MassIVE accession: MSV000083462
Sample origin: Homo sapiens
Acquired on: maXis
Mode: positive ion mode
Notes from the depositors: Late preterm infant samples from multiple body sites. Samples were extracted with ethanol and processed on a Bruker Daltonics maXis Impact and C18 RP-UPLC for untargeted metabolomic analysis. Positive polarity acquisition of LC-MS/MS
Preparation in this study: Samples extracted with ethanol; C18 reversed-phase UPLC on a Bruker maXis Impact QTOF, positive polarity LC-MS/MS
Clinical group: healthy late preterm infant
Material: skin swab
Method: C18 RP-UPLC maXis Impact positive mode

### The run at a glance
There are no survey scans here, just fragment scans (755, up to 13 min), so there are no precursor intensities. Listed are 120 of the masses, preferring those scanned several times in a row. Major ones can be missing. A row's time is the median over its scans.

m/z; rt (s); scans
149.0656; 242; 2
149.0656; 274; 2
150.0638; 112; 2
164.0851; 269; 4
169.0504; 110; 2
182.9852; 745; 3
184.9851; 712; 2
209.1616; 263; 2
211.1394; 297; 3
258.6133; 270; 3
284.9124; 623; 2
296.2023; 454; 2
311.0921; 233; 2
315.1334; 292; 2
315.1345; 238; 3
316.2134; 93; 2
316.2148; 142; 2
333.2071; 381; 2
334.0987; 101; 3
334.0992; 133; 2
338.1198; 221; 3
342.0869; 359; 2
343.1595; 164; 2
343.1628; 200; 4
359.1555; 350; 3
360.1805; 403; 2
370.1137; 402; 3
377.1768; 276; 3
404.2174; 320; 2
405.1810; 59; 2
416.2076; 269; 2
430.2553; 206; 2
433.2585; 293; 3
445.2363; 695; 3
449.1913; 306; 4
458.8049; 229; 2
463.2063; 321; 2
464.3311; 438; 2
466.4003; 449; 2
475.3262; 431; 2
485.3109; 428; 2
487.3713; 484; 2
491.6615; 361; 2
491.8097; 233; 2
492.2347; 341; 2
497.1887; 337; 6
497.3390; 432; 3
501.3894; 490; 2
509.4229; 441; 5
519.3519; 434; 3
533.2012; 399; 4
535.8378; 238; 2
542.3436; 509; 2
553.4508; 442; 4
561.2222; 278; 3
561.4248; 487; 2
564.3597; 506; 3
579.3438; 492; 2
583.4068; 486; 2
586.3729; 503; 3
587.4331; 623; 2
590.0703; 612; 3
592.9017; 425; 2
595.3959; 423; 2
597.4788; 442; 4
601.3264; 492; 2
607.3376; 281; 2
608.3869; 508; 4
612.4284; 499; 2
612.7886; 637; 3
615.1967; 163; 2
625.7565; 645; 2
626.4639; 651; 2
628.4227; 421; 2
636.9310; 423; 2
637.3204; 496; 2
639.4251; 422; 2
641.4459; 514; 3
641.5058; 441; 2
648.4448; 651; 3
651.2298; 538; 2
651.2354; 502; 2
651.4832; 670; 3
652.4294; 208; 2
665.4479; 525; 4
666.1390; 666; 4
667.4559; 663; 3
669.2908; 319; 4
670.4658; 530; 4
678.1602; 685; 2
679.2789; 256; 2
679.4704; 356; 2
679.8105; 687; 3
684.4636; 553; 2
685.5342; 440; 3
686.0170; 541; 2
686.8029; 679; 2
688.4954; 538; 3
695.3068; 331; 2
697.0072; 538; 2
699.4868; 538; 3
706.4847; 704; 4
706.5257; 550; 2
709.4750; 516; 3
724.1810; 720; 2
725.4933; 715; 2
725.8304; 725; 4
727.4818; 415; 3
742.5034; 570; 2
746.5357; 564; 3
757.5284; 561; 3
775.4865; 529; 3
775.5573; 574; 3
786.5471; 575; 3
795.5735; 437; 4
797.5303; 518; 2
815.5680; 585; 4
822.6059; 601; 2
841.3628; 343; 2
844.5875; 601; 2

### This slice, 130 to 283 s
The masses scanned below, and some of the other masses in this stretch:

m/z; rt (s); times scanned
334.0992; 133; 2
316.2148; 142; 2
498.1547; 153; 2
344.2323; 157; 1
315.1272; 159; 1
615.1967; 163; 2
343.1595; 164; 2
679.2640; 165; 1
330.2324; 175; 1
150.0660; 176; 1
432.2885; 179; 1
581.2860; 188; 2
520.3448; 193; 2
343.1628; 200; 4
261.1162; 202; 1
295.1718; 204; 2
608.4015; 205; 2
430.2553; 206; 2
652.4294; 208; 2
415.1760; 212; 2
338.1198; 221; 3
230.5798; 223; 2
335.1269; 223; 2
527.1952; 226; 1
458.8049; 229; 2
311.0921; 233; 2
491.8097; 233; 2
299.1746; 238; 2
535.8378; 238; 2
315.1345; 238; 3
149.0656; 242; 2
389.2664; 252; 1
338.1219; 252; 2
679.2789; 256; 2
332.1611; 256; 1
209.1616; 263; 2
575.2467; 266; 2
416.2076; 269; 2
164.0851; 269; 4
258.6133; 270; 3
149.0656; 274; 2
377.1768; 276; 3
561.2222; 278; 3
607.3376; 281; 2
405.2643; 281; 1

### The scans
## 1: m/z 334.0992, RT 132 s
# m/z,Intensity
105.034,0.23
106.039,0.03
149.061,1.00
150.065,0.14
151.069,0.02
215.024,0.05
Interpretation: Unknown.

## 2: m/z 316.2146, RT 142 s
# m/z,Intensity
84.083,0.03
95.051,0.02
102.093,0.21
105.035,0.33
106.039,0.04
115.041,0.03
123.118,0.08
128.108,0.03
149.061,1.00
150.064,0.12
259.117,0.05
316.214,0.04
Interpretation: Ion C16H30NO5+, likely [M+H]+ of C16H29NO5; structure open. This scan alone may not settle the call.
Chance of each structure for C16H29NO5 [M+H]+: COC(=O)CCC(=O)OCCN1C(C)(C)CC(O)CC1(C)C, p=0.09; CC1(C)CC(OC(=O)CCCC(=O)O)CC(C)(C)N1CCO (in silico), p=0.03; not listed, p=0.88
Annotated peaks: 102.093 = C5H12NO+; 105.035 = C7H5O+; 123.118 = C9H15+; 149.061 = C9H9O2+; 316.214 = C16H30NO5+ (precursor)

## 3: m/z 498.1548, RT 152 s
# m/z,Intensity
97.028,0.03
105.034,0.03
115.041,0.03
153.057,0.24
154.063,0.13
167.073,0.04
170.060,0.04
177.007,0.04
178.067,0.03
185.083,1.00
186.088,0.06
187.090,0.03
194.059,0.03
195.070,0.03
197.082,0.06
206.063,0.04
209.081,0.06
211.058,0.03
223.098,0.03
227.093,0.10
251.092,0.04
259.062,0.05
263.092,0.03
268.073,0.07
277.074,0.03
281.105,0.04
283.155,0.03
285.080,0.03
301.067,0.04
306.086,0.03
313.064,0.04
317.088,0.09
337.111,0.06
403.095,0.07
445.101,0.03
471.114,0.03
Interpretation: Tentative composition C19H29N3NaO9S+. This ion alone may not settle the call.
Annotated peaks: 153.057 = C5H13O3S+; 185.083 = C9H13O4+

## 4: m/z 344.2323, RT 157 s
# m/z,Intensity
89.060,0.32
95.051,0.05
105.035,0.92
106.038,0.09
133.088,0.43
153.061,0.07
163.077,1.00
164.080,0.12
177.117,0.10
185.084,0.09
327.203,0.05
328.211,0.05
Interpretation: Tentative composition C14H34NO8+.
Annotated peaks: 89.060 = C4H9O2+; 95.051 = C6H7O+; 105.035 = C7H5O+; 163.077 = C10H11O2+; 327.203 = C14H31O8+ (loss of NH3)

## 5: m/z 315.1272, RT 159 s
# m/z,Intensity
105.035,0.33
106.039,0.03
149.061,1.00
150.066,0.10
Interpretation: [M+H]+ of C18H18O5; probably Diethylene glycol dibenzoate, O=C(OCCOCCOC(=O)c1ccccc1)c1ccccc1 or a near isomer.
Chance of each structure for C18H18O5 [M+H]+: Diethylene glycol dibenzoate, O=C(OCCOCCOC(=O)c1ccccc1)c1ccccc1, p=0.48; not listed, p=0.52
Annotated peaks: 105.035 = C7H5O+; 149.061 = C9H9O2+

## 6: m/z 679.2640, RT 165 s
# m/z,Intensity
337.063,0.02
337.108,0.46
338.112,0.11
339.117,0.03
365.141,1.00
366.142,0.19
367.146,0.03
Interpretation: Candidate ion formulas, none certain: C33H43O15+ 0.26.

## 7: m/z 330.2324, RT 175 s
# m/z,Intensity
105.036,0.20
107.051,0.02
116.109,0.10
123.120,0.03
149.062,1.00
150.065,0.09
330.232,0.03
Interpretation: Tentative composition C16H30N3O4+. The selected precursor is its M+2 isotope peak.

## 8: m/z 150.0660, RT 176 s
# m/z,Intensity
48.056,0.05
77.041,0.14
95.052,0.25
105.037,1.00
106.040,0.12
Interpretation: Ion C7H8N3O+, likely [M+H]+ of C7H7N3O; structure open. Some main peaks are unassigned, so the spectrum may be mixed.

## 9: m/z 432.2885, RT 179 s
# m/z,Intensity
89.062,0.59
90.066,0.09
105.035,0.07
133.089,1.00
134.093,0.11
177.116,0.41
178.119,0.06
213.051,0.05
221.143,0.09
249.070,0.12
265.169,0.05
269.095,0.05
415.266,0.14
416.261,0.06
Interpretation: Tentative composition C24H38N3O4+. This scan alone may not settle the call.
Annotated peaks: 105.035 = C7H5O+

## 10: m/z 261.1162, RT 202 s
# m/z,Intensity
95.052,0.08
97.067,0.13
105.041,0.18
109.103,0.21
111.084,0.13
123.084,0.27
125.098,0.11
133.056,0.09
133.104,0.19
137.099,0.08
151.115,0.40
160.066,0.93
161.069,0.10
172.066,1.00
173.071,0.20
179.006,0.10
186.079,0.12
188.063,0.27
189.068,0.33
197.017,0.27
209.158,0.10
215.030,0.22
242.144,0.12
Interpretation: Fragments with one fitting formula: 109.103 C8H13+, 97.067 C6H9O+.

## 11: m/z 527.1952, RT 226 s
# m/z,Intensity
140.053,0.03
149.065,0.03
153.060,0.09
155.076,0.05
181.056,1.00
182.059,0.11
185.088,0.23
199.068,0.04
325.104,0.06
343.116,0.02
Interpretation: Candidate ion formulas, none certain: C25H37O8P2+ 0.16.

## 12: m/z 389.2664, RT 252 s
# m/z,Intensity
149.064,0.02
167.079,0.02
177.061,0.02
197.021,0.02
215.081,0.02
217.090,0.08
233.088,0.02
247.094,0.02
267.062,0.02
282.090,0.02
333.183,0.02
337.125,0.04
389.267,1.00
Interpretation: Composition C24H37O4+; not identified further. This scan alone may not settle the call.

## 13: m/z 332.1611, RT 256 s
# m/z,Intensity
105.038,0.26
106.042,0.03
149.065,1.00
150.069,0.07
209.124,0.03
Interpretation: Tentative composition C17H22N3O4+. This ion alone may not settle the call. Some main peaks are unassigned, so the spectrum may be mixed.

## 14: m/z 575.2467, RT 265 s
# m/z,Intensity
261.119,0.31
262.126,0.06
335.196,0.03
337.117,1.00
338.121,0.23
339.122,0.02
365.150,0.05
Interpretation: Tentative composition C28H40NaO11+. This ion alone may not settle the call.
Annotated peaks: 337.117 = C13H21O10+

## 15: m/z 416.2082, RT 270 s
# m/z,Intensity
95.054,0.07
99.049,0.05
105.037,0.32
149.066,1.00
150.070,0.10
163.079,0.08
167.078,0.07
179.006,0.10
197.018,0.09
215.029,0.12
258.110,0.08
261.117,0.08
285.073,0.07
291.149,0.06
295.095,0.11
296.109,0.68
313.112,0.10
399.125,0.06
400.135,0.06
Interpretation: Tentative composition C23H30NO6+. This ion alone may not settle the call. Some main peaks are unassigned, so the spectrum may be mixed.

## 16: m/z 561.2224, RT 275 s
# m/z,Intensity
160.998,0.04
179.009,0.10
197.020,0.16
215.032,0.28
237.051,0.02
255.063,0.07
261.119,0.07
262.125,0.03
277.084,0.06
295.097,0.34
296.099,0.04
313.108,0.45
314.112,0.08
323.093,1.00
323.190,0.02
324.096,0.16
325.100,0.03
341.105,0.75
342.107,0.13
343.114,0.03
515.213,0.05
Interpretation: Candidate ion formulas, none certain: C31H33N2O8+ 0.21.

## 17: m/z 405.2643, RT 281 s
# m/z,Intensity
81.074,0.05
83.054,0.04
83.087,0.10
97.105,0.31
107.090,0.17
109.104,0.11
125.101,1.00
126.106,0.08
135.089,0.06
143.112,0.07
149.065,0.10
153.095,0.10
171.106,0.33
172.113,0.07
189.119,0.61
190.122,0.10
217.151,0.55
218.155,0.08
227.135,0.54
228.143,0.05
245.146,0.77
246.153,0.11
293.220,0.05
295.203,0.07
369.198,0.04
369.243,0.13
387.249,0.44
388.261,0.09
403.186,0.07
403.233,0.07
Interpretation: Composition C24H37O5+; not identified further. This scan alone may not settle the call. Some main peaks are unassigned, so the spectrum may be mixed.

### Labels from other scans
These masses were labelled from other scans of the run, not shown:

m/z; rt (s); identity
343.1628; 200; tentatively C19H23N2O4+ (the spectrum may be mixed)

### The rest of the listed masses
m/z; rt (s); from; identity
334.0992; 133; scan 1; no label
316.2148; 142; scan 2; probably C16H29NO5 [M+H]+
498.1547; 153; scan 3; tentatively C19H29N3NaO9S+
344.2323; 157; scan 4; tentatively C14H34NO8+
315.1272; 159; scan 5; likely Diethylene glycol dibenzoate or an isomer, C18H18O5 [M+H]+, usually a lab contaminant
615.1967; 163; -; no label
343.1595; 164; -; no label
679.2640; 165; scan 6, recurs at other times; no label (perhaps background, or a peak's tail)
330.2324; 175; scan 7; perhaps an isotope peak of C16H30N3O4+
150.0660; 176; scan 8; probably C7H7N3O [M+H]+ (the spectrum may be mixed)
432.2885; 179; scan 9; tentatively C24H38N3O4+
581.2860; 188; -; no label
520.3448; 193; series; probably an ethoxylated polymer, in a series with steps of C2H4O
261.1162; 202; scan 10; no label
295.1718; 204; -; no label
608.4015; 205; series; probably an ethoxylated polymer, in a series with steps of C2H4O
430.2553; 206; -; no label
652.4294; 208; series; probably an ethoxylated polymer, in a series with steps of C2H4O
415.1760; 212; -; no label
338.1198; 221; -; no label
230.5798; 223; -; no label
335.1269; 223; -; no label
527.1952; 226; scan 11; no label
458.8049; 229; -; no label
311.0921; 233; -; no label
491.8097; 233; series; probably an ethoxylated polymer, in a series with steps of C2H4O
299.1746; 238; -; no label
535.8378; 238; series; probably an ethoxylated polymer, in a series with steps of C2H4O
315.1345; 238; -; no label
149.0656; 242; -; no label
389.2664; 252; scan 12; probably C24H37O4+
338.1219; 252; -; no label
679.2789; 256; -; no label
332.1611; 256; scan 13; tentatively C17H22N3O4+ (the spectrum may be mixed)
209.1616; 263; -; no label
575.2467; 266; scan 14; tentatively C28H40NaO11+
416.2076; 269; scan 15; tentatively C23H30NO6+ (the spectrum may be mixed)
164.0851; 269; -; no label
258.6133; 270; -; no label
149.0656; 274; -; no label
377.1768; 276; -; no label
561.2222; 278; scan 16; no label
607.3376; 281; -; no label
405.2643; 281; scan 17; probably C24H37O5+ (the spectrum may be mixed)